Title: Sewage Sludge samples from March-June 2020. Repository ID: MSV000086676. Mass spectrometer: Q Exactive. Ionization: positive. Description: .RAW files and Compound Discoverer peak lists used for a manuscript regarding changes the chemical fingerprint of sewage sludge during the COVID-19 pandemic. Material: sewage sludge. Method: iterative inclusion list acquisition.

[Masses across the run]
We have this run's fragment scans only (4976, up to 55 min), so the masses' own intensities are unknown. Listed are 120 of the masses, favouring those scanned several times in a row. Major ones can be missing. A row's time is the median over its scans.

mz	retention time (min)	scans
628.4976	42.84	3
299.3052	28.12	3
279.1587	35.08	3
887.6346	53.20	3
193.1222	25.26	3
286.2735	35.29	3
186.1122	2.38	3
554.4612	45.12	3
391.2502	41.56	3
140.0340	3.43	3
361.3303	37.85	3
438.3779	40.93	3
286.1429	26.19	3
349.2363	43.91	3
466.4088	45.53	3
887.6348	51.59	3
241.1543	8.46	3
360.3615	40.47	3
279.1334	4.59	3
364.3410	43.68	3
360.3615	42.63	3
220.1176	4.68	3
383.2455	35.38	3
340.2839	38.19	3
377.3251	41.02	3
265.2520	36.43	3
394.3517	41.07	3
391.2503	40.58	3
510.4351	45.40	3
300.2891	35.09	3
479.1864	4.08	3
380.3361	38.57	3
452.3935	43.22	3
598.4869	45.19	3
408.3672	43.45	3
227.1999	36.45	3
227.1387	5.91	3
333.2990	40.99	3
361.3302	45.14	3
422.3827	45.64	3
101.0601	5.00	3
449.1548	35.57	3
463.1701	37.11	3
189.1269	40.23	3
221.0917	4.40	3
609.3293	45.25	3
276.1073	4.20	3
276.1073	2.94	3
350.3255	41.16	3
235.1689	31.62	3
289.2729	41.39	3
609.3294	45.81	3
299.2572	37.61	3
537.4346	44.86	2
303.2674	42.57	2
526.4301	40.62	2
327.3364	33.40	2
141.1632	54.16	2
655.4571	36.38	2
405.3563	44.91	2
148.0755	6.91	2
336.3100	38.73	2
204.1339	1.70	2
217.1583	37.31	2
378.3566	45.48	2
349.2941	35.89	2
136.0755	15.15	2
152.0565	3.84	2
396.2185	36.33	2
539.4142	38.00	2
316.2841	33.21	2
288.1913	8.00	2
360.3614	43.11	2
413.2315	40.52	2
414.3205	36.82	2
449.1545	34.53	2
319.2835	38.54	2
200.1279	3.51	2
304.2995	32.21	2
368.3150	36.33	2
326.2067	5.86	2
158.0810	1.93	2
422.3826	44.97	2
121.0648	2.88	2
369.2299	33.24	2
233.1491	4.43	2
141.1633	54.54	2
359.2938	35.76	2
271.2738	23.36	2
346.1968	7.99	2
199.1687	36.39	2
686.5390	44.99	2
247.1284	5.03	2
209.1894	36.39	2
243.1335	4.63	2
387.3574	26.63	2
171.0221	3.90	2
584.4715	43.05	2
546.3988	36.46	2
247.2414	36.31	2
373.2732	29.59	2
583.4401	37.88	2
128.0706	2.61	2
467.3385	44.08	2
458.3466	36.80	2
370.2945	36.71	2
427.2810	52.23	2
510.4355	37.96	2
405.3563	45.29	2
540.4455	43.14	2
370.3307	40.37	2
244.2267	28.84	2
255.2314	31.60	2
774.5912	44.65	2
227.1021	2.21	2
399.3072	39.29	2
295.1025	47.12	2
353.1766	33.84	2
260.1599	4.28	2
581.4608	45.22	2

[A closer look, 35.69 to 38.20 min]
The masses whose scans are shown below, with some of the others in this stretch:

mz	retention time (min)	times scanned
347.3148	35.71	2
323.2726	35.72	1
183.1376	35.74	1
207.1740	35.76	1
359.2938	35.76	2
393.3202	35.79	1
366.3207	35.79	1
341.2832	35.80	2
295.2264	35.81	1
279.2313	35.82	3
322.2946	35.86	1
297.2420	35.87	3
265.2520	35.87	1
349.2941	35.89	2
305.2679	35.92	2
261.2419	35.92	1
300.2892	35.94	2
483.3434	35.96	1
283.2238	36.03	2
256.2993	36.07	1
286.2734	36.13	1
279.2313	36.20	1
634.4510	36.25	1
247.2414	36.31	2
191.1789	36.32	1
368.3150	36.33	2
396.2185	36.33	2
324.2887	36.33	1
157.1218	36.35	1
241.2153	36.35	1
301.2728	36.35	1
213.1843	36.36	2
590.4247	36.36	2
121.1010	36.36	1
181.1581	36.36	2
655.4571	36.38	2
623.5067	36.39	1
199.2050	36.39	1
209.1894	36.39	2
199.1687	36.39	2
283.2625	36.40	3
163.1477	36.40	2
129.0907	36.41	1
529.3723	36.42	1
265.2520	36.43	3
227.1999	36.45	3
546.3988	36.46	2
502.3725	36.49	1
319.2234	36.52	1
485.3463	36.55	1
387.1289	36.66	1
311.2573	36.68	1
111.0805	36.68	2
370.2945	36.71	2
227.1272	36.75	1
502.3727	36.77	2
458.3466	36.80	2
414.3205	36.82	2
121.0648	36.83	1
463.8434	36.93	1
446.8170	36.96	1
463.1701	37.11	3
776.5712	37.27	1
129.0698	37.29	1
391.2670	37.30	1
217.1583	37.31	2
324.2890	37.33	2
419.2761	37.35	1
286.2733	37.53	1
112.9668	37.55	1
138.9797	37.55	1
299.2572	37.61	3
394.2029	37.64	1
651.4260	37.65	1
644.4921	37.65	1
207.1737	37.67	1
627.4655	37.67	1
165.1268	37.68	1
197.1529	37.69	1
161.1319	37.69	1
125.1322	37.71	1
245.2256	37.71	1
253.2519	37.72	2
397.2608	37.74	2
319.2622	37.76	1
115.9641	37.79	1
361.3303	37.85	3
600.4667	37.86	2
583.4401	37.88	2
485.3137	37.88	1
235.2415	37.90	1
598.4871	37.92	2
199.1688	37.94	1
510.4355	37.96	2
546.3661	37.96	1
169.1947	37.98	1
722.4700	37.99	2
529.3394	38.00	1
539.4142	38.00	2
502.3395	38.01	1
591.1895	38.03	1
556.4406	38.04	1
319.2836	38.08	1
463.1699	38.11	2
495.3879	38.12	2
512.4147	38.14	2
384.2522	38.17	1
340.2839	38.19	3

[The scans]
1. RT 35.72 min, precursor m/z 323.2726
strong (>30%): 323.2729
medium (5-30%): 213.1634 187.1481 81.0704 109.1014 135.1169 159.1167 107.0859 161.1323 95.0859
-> The ion is C24H35+. (p = 0.94)

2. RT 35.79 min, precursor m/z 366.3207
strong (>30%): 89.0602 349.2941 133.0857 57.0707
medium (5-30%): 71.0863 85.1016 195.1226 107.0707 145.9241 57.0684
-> Ion C19H44NO5+, likely [M+NH4]+ of C19H40O5; structure open. (p = 0.94). Likely class: Organooxygen compounds.
Possible structures for C19H40O5 [M+NH4]+ (probability):
- 2-[2-[2-(2-undecoxyethoxy)ethoxy]ethoxy]ethanol, CCCCCCCCCCCOCCOCCOCCOCCO, p=0.49
- something else, p=0.51

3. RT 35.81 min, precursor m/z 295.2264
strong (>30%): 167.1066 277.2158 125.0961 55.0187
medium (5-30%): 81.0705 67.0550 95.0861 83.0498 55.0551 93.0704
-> Ion C18H31O3+, likely [M+H]+ of C18H30O3; structure open. (p = 0.93)

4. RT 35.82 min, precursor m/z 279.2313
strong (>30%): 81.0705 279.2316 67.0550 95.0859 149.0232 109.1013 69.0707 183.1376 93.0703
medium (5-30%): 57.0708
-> The ion is C18H31O2+. (p = 1.00)

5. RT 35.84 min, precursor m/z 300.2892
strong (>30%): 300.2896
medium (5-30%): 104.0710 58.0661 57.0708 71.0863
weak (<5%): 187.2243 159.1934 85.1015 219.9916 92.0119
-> The ion is C18H38NO2+. (p = 1.00).
Possible structures (probability):
- laurcetium, CCCCCCCCCCCC[N+](C)(C)CC(=O)OCC as [M]+, p=0.06
- carboxymethyl-dimethyl-tetradecylazanium, CCCCCCCCCCCCCC[N+](C)(C)CC(=O)O as [M+H]+, p=0.04
- something else, p=0.90

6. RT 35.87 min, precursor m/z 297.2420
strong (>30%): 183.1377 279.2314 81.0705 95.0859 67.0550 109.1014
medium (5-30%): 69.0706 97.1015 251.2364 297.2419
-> The ion is C18H33O3+. (p = 1.00)

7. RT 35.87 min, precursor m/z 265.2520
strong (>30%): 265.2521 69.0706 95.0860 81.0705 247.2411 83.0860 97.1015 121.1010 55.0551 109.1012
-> Ion C18H33O+, likely [M+H-H2O]+ of C18H34O2; structure open. (p = 0.93) Likely class: Fatty Acyls.

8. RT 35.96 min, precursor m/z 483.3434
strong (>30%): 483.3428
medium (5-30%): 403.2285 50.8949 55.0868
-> The ion is C29H48NaO4+. Another ion of the same compound would help confirm this.

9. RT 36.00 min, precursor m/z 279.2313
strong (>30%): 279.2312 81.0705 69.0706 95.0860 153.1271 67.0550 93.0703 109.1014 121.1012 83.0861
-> The ion is C18H31O2+. (p = 1.00)

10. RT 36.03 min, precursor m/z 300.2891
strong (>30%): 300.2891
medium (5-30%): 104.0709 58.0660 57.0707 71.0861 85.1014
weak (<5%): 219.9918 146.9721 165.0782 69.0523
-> The ion is C18H38NO2+. (p = 1.00).
Possible structures (probability):
- laurcetium, CCCCCCCCCCCC[N+](C)(C)CC(=O)OCC as [M]+, p=0.06
- carboxymethyl-dimethyl-tetradecylazanium, CCCCCCCCCCCCCC[N+](C)(C)CC(=O)O as [M+H]+, p=0.04
- something else, p=0.90

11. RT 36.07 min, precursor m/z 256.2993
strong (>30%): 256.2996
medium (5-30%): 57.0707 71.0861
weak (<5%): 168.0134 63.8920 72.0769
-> The ion is C17H38N+. (p = 1.00)

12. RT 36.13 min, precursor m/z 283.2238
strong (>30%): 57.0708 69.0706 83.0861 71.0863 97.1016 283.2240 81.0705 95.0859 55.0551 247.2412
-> Tentatively 2-(2-undecoxyethoxy)ethanol, CCCCCCCCCCCOCCOCCO or a related isomer (C15H32O3, [M+Na]+). Another ion of the same compound would help confirm this. (p = 0.55)

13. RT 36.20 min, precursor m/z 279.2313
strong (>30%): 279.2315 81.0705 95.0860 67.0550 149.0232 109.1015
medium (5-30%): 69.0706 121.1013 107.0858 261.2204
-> The ion is C18H31O2+. (p = 1.00)

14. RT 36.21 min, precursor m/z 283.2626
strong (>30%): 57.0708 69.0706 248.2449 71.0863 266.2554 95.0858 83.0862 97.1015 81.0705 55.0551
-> The ion is C18H35O2+. (p = 1.00)

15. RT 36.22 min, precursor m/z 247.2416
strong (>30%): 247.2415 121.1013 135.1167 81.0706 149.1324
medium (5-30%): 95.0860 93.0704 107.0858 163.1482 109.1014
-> The ion is C18H31+. (p = 1.00)

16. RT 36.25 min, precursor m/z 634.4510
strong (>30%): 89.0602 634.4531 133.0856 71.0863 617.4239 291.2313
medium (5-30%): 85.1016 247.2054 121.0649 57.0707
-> Level 2: Nonoxynol-9 | C33H60O10 | [M+NH4]+ | CCCCCCCCCc1ccc(OCCOCCOCCOCCOCCOCCOCCOCCOCCO)cc1

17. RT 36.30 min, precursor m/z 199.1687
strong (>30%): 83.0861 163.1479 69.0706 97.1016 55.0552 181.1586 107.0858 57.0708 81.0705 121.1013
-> The ion is C12H23O2+. (p = 1.00)

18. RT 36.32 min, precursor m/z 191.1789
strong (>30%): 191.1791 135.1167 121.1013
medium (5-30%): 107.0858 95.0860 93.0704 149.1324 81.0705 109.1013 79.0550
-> The ion is C14H23+. (p = 1.00)

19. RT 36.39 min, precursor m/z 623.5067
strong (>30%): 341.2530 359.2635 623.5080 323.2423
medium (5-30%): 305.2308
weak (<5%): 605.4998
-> Not annotated.

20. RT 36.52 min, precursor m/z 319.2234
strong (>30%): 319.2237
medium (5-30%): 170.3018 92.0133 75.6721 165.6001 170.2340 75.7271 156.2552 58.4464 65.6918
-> The ion is C18H32NaO3+. Another ion of the same compound would help confirm this.

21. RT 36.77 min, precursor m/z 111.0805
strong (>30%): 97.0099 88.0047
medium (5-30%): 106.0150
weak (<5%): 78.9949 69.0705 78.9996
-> Tentative composition C7H11O+. Another ion of the same compound would help confirm this. Some main peaks are unassigned, so the spectrum may be mixed.

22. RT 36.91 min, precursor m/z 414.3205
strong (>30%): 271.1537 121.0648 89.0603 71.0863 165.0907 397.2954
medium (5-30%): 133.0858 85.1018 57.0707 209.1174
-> Losses from the precursor: NH3 to 397.2954. Ion C23H44NO5+, likely [M+NH4]+ of C23H40O5; structure open. (p = 0.95)

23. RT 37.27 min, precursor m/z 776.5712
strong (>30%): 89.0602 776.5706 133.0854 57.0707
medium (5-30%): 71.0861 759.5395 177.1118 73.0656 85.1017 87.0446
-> Ion C38H82NO14+, likely [M+NH4]+ of C38H78O14; structure open. (p = 0.89).
Possible structures for C38H78O14 [M+NH4]+ (probability):
- CCCCCCCCCCCCOCCOCCOCCOCCOCCOCCOCCOCCOCCOCCOCCOCCOCCO, p=0.47
- something else, p=0.53

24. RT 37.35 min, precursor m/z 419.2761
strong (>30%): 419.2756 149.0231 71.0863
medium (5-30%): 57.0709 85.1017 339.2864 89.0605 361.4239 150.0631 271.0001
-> Ion C23H40NaO5+, likely [M+Na]+ of C23H40O5; structure open. Another ion of the same compound would help confirm this. (p = 0.79)

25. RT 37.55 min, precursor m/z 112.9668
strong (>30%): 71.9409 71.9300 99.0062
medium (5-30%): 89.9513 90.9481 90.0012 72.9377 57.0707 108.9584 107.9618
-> Reads as inorganic or metal-containing ion. This scan alone may not settle the call. (p = 0.78)

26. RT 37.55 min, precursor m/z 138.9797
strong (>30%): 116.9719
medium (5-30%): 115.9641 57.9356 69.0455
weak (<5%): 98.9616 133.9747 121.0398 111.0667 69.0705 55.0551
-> Reads as inorganic or metal-containing ion. (p = 0.80)

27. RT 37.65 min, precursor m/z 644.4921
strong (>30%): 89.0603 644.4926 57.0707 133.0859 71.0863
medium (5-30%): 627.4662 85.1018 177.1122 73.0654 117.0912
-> Tentatively CCCCCCCCCCCCOCCOCCOCCOCCOCCOCCOCCOCCOCCOCCO or a related isomer (C32H66O11, [M+NH4]+). (p = 0.51) Likely class: Organooxygen compounds.

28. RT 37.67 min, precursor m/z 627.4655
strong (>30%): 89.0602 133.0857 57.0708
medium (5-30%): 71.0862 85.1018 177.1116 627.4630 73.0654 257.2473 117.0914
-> Comes out with scan 27, and the two masses fit one molecule, C32H66O11, as [M+NH4]+ there and [M+H]+ here. So this ion is probably C32H67O11+.
Possible structures for C32H66O11 [M+H]+ (probability):
- CCCCCCCCCCCCOCCOCCOCCOCCOCCOCCOCCOCCOCCOCCO, p=0.55
- something else, p=0.45

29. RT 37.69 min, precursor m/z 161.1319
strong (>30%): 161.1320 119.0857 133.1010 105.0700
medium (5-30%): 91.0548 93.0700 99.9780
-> The ion is C12H17+. (p = 1.00).
Possible structures for C12H18O [M+H-H2O]+ (probability):
- CC1(C)C2CC=C(C3(O)CC3)C1C2, p=0.06
- 2-ethenyl-6-ethylidenebicyclo[2.2.2]octan-2-ol, C=CC1(O)CC2CCC1C(=CC)C2, p=0.06
- something else, p=0.88

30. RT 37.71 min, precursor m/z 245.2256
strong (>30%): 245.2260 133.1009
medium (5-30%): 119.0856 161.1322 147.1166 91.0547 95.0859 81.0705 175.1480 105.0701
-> The ion is C18H29+. (p = 1.00).
Possible structures for C18H30O [M+H-H2O]+ (probability):
- octadeca-7,9,12,15-tetraen-6-ol, CCC=CCC=CCC=CC=CC(O)CCCCC, p=0.27
- octadeca-3,6,10,12-tetraen-9-ol, CCC=CCC=CCC(O)C=CC=CCCCCC, p=0.06
- octadeca-4,6,9,12-tetraen-3-ol, CCCCCC=CCC=CCC=CC=CC(O)CC, p=0.04
- something else, p=0.63

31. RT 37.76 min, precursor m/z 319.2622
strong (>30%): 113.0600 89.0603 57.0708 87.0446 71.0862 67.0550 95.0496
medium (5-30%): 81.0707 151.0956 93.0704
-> The ion is C21H35O2+. (p = 0.98)

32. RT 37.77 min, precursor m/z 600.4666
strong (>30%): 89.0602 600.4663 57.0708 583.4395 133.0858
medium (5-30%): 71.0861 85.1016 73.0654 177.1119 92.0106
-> Polidocanol, CCCCCCCCCCCCOCCOCCOCCOCCOCCOCCOCCOCCOCCO or a close isomer (C30H62O10, [M+NH4]+). (p = 0.91)

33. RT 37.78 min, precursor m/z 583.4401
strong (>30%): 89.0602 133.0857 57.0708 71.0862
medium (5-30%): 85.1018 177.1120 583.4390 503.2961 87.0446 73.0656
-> Elutes with scan 32, and the two masses fit one molecule, C30H62O10, as [M+NH4]+ there and [M+H]+ here. [M+H]+ of C30H62O10; probably Polidocanol, CCCCCCCCCCCCOCCOCCOCCOCCOCCOCCOCCOCCOCCO or a near isomer. (p = 0.86) Likely class: Organooxygen compounds.

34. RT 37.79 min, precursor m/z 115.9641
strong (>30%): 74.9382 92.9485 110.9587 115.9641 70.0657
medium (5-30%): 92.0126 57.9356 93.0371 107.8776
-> Reads as inorganic or metal-containing ion. (p = 0.80)

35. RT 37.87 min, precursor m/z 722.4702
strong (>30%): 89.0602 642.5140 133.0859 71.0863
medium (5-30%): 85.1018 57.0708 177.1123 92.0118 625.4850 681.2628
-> Fragments with one fitting formula: 133.0859 C6H13O3+, 89.0602 C4H9O2+, 85.1018 C6H13+. Possible markers: 133.0859 (polyethylene glycol unit), 89.0602 (polyethylene glycol unit).

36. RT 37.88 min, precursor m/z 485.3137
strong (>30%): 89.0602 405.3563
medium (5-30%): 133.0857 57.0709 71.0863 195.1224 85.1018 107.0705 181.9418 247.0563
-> Tentative composition C23H49O8S+. (p = 0.67).
Possible structures for C23H48O8S [M+H]+ (probability):
- CCCCCCCCCCCCCCCOCCOCCOCCOCCOS(=O)(=O)O, p=0.40
- something else, p=0.60

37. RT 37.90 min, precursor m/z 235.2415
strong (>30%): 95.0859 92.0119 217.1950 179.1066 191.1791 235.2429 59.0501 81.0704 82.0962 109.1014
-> Tentative composition C17H31+.

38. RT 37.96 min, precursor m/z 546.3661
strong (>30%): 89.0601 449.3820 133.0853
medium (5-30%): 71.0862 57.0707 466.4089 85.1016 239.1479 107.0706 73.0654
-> [M+NH4]+ of C25H52O9S; probably CCCCCCCCCCCCCCCOCCOCCOCCOCCOCCOS(=O)(=O)O or a near isomer. (p = 0.71)

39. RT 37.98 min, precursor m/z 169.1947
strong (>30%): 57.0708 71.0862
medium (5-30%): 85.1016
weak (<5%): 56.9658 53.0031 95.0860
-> The ion is C12H25+. (p = 0.99)

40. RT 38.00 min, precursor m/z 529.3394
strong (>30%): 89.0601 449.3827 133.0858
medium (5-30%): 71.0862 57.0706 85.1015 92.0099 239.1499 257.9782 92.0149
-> Elutes with scan 38, and together they fit one molecule, C25H52O9S, as [M+NH4]+ there and [M+H]+ here. The ion is then C25H53O9S+.

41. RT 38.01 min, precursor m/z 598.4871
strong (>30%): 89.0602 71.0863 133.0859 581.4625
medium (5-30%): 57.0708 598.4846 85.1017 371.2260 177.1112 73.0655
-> Ion C31H68NO9+, likely [M+NH4]+ of C31H64O9; structure open. (p = 0.97)

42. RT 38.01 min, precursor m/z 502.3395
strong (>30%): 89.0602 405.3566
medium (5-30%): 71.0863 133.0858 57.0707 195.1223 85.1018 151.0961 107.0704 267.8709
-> Tentatively CCCCCCCCCCCCCCCOCCOCCOCCOCCOS(=O)(=O)O or a related isomer (C23H48O8S, [M+NH4]+). (p = 0.66)

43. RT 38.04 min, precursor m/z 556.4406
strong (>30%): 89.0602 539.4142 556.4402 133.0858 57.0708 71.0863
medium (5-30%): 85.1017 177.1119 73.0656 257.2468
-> Ion C28H62NO9+, likely [M+NH4]+ of C28H58O9; structure open. (p = 0.96).
Possible structures for C28H58O9 [M+NH4]+ (probability):
- Octaethylene glycol monododecyl ether, CCCCCCCCCCCCOCCOCCOCCOCCOCCOCCOCCOCCO, p=0.53
- something else, p=0.47

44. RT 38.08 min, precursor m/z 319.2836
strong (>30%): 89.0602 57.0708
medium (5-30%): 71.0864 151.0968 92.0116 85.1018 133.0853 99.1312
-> Level 2: Triethylene Glycol Monododecyl Ether | C18H38O4 | [M+H]+ | CCCCCCCCCCCCOCCOCCOCCO Chain, branch and double-bond positions are not determined.

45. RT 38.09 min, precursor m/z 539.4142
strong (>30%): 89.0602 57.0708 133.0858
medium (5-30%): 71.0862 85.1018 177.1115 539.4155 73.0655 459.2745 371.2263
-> Elutes with scan 43, and together they fit one molecule, C28H58O9, as [M+NH4]+ there and [M+H]+ here. [M+H]+ of C28H58O9; probably Octaethylene glycol monododecyl ether, CCCCCCCCCCCCOCCOCCOCCOCCOCCOCCOCCOCCO or a near isomer. (p = 0.71) Likely class: Organooxygen compounds.

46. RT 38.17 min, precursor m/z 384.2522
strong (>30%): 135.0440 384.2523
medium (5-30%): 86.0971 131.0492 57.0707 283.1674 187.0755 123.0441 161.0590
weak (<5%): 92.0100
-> C24H33NO3, seen as [M+H]+. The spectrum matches guineensine, CC(C)CNC(=O)C=CC=CCCCCCCC=Cc1ccc2c(c1)OCO2 (MSI level 2). Chain, branch and double-bond positions are not determined.

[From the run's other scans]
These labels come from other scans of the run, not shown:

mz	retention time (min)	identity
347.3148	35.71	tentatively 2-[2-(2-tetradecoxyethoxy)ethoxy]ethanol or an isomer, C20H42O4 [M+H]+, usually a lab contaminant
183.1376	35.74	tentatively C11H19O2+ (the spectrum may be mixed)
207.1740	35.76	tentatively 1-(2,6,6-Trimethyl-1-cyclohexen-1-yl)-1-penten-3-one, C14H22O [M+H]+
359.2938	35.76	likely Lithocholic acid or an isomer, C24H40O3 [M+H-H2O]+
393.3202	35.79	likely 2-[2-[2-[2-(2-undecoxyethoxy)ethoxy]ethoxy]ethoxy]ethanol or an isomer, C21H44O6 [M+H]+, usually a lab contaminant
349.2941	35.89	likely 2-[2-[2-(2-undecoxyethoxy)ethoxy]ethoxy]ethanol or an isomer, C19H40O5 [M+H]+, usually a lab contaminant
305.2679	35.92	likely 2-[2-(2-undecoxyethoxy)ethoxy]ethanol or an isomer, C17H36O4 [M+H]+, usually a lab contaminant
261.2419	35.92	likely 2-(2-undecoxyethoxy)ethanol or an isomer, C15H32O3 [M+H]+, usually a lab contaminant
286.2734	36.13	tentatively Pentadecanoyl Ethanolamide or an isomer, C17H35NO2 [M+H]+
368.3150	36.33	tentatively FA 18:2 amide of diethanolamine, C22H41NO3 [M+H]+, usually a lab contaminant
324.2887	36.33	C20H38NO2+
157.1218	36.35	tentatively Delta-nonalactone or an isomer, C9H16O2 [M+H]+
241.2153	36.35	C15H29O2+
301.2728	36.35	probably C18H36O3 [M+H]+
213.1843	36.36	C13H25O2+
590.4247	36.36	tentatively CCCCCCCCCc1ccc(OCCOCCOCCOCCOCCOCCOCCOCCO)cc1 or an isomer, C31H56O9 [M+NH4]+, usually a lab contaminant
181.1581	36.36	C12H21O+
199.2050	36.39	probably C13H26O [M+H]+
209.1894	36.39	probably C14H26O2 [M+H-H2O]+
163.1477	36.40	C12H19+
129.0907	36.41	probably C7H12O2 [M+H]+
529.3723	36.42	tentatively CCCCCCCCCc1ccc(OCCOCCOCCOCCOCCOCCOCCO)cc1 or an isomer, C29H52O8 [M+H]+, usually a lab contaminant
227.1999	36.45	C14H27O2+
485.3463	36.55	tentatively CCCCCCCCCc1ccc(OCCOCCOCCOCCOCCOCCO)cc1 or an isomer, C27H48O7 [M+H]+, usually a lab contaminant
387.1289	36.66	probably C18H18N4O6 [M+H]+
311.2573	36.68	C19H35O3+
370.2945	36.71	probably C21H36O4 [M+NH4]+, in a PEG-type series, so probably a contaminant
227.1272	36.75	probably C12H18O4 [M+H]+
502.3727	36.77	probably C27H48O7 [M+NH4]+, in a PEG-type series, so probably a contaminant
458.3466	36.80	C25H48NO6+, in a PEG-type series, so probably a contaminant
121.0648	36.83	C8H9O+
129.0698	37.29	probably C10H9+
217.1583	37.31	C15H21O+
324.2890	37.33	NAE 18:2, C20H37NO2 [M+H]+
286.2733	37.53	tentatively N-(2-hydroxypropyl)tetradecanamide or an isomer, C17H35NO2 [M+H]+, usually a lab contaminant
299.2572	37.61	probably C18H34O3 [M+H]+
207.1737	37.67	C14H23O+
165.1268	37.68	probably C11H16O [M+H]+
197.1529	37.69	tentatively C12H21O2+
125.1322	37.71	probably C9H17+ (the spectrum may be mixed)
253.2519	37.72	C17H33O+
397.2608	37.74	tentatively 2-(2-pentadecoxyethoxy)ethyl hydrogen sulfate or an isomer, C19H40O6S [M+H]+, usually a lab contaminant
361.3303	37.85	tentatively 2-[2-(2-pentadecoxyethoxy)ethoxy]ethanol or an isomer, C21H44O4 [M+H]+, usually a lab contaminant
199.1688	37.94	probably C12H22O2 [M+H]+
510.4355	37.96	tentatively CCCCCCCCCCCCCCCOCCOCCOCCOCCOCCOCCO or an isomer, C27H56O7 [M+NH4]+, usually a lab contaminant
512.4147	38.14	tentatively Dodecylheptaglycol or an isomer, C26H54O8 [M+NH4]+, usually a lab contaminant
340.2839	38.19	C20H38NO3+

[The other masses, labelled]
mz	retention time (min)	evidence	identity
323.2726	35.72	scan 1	C24H35+
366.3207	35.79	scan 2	probably C19H40O5 [M+NH4]+
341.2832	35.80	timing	probably [M+H-2H2O]+ of the molecule that gives 359.2938 (likely Lithocholic acid or an isomer)
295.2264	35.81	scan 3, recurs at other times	probably C18H30O3 [M+H]+ (perhaps background, or a peak's tail)
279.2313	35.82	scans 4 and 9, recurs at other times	C18H31O2+ (perhaps background, or a peak's tail)
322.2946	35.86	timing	probably [M+NH4]+ of the molecule that gives 305.2679 (likely 2-[2-(2-undecoxyethoxy)ethoxy]ethanol or an isomer), usually a lab contaminant
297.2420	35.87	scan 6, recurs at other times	C18H33O3+ (perhaps background, or a peak's tail)
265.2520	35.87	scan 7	probably C18H34O2 [M+H-H2O]+
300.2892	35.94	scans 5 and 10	C18H38NO2+
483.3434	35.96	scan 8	probably C29H48NaO4+
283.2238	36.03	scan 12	tentatively 2-(2-undecoxyethoxy)ethanol or an isomer, C15H32O3 [M+Na]+, usually a lab contaminant
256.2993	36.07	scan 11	C17H38N+
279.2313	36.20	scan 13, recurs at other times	C18H31O2+ (perhaps background, or a peak's tail)
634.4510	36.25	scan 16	putatively Nonoxynol-9, C33H60O10 [M+NH4]+, usually a lab contaminant
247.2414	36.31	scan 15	C18H31+
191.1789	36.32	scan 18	C14H23+
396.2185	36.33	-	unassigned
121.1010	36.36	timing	probably [M+H-2H2O]+ of the molecule that gives 157.1218 (tentatively Delta-nonalactone or an isomer)
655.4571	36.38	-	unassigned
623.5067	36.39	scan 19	unassigned
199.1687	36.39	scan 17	C12H23O2+
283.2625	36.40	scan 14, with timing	probably [M+H-H2O]+ of the molecule that gives 301.2728 (C18H36O3)
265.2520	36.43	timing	probably [M+H-2H2O]+ of the molecule that gives 301.2728 (C18H36O3)
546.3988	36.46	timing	probably [M+NH4]+ of the molecule that gives 529.3723 (tentatively CCCCCCCCCc1ccc(OCCOCCOCCOCCOCCOCCOCCO)cc1 or an isomer), usually a lab contaminant
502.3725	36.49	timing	probably [M+NH4]+ of the molecule that gives 485.3463 (tentatively CCCCCCCCCc1ccc(OCCOCCOCCOCCOCCOCCO)cc1 or an isomer), usually a lab contaminant
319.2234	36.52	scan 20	probably C18H32NaO3+
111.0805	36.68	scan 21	tentatively C7H11O+ (the spectrum may be mixed)
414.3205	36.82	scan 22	probably C23H40O5 [M+NH4]+, in a PEG-type series, so probably a contaminant
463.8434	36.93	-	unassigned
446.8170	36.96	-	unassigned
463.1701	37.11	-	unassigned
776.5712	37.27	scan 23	probably C38H78O14 [M+NH4]+
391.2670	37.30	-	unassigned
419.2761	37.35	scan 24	probably C23H40O5 [M+Na]+
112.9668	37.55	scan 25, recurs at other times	probably an inorganic or metal-containing ion (perhaps background, or a peak's tail)
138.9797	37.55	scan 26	probably an inorganic or metal-containing ion
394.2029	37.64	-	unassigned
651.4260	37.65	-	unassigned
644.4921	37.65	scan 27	tentatively CCCCCCCCCCCCOCCOCCOCCOCCOCCOCCOCCOCCOCCOCCO or an isomer, C32H66O11 [M+NH4]+, usually a lab contaminant
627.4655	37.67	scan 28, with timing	probably [M+H]+ of the molecule that gives 644.4921 (tentatively CCCCCCCCCCCCOCCOCCOCCOCCOCCOCCOCCOCCOCCOCCO or an isomer), usually a lab contaminant
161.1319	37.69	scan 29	C12H17+
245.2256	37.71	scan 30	C18H29+
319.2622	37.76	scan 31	C21H35O2+
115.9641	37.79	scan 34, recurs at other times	probably an inorganic or metal-containing ion (perhaps background, or a peak's tail)
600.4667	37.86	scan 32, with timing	probably [M+NH4]+ of the molecule that gives 583.4401 (likely Polidocanol or an isomer), usually a lab contaminant
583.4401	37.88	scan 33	likely Polidocanol or an isomer, C30H62O10 [M+H]+, usually a lab contaminant
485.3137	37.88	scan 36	tentatively C23H49O8S+
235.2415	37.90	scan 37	tentatively C17H31+
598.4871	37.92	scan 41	probably C31H64O9 [M+NH4]+
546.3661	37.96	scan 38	likely CCCCCCCCCCCCCCCOCCOCCOCCOCCOCCOS(=O)(=O)O or an isomer, C25H52O9S [M+NH4]+, usually a lab contaminant
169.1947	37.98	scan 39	C12H25+
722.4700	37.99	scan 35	unassigned
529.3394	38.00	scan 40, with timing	probably [M+H]+ of the molecule that gives 546.3661 (likely CCCCCCCCCCCCCCCOCCOCCOCCOCCOCCOS(=O)(=O)O or an isomer), usually a lab contaminant
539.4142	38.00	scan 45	likely Octaethylene glycol monododecyl ether or an isomer, C28H58O9 [M+H]+, usually a lab contaminant
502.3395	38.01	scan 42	tentatively CCCCCCCCCCCCCCCOCCOCCOCCOCCOS(=O)(=O)O or an isomer, C23H48O8S [M+NH4]+, usually a lab contaminant
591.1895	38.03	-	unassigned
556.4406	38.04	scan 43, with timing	probably [M+NH4]+ of the molecule that gives 539.4142 (likely Octaethylene glycol monododecyl ether or an isomer), usually a lab contaminant
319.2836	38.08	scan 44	putatively Triethylene Glycol Monododecyl Ether or an isomer, C18H38O4 [M+H]+, usually a lab contaminant
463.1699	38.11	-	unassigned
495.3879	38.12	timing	probably [M+H]+ of the molecule that gives 512.4147 (tentatively Dodecylheptaglycol or an isomer), usually a lab contaminant
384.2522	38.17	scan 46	putatively guineensine or an isomer, C24H33NO3 [M+H]+

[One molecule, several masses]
- At 35.76 min, 2 masses probably come from one molecule, likely Lithocholic acid or an isomer (C24H40O3): 359.2938 [M+H-H2O]+ and 341.2832 [M+H-2H2O]+.
- At 35.92 min, 2 masses probably come from one molecule, likely 2-[2-(2-undecoxyethoxy)ethoxy]ethanol or an isomer (C17H36O4), usually a lab contaminant: 305.2679 [M+H]+ and 322.2946 [M+NH4]+.
- At 36.35 min, 2 masses probably come from one molecule, tentatively Delta-nonalactone or an isomer (C9H16O2): 157.1218 [M+H]+ and 121.1010 [M+H-2H2O]+.
- At 36.35 min, 3 masses probably come from one molecule, C18H36O3: 301.2728 [M+H]+, 283.2625 [M+H-H2O]+ and 265.2520 [M+H-2H2O]+.
- At 36.42 min, 2 masses probably come from one molecule, tentatively CCCCCCCCCc1ccc(OCCOCCOCCOCCOCCOCCOCCO)cc1 or an isomer (C29H52O8), usually a lab contaminant: 529.3723 [M+H]+ and 546.3988 [M+NH4]+.
- At 36.55 min, 2 masses probably come from one molecule, tentatively CCCCCCCCCc1ccc(OCCOCCOCCOCCOCCOCCO)cc1 or an isomer (C27H48O7), usually a lab contaminant: 485.3463 [M+H]+ and 502.3725 [M+NH4]+.
- At 37.65 min, 2 masses probably come from one molecule, tentatively CCCCCCCCCCCCOCCOCCOCCOCCOCCOCCOCCOCCOCCOCCO or an isomer (C32H66O11), usually a lab contaminant: 644.4921 [M+NH4]+ and 627.4655 [M+H]+.
- At 37.88 min, 2 masses probably come from one molecule, likely Polidocanol or an isomer (C30H62O10), usually a lab contaminant: 583.4401 [M+H]+ and 600.4667 [M+NH4]+.
- At 37.96 min, 2 masses probably come from one molecule, likely CCCCCCCCCCCCCCCOCCOCCOCCOCCOCCOS(=O)(=O)O or an isomer (C25H52O9S), usually a lab contaminant: 546.3661 [M+NH4]+ and 529.3394 [M+H]+.
- At 38.00 min, 2 masses probably come from one molecule, likely Octaethylene glycol monododecyl ether or an isomer (C28H58O9), usually a lab contaminant: 539.4142 [M+H]+ and 556.4406 [M+NH4]+.
- At 38.14 min, 2 masses probably come from one molecule, tentatively Dodecylheptaglycol or an isomer (C26H54O8), usually a lab contaminant: 512.4147 [M+NH4]+ and 495.3879 [M+H]+.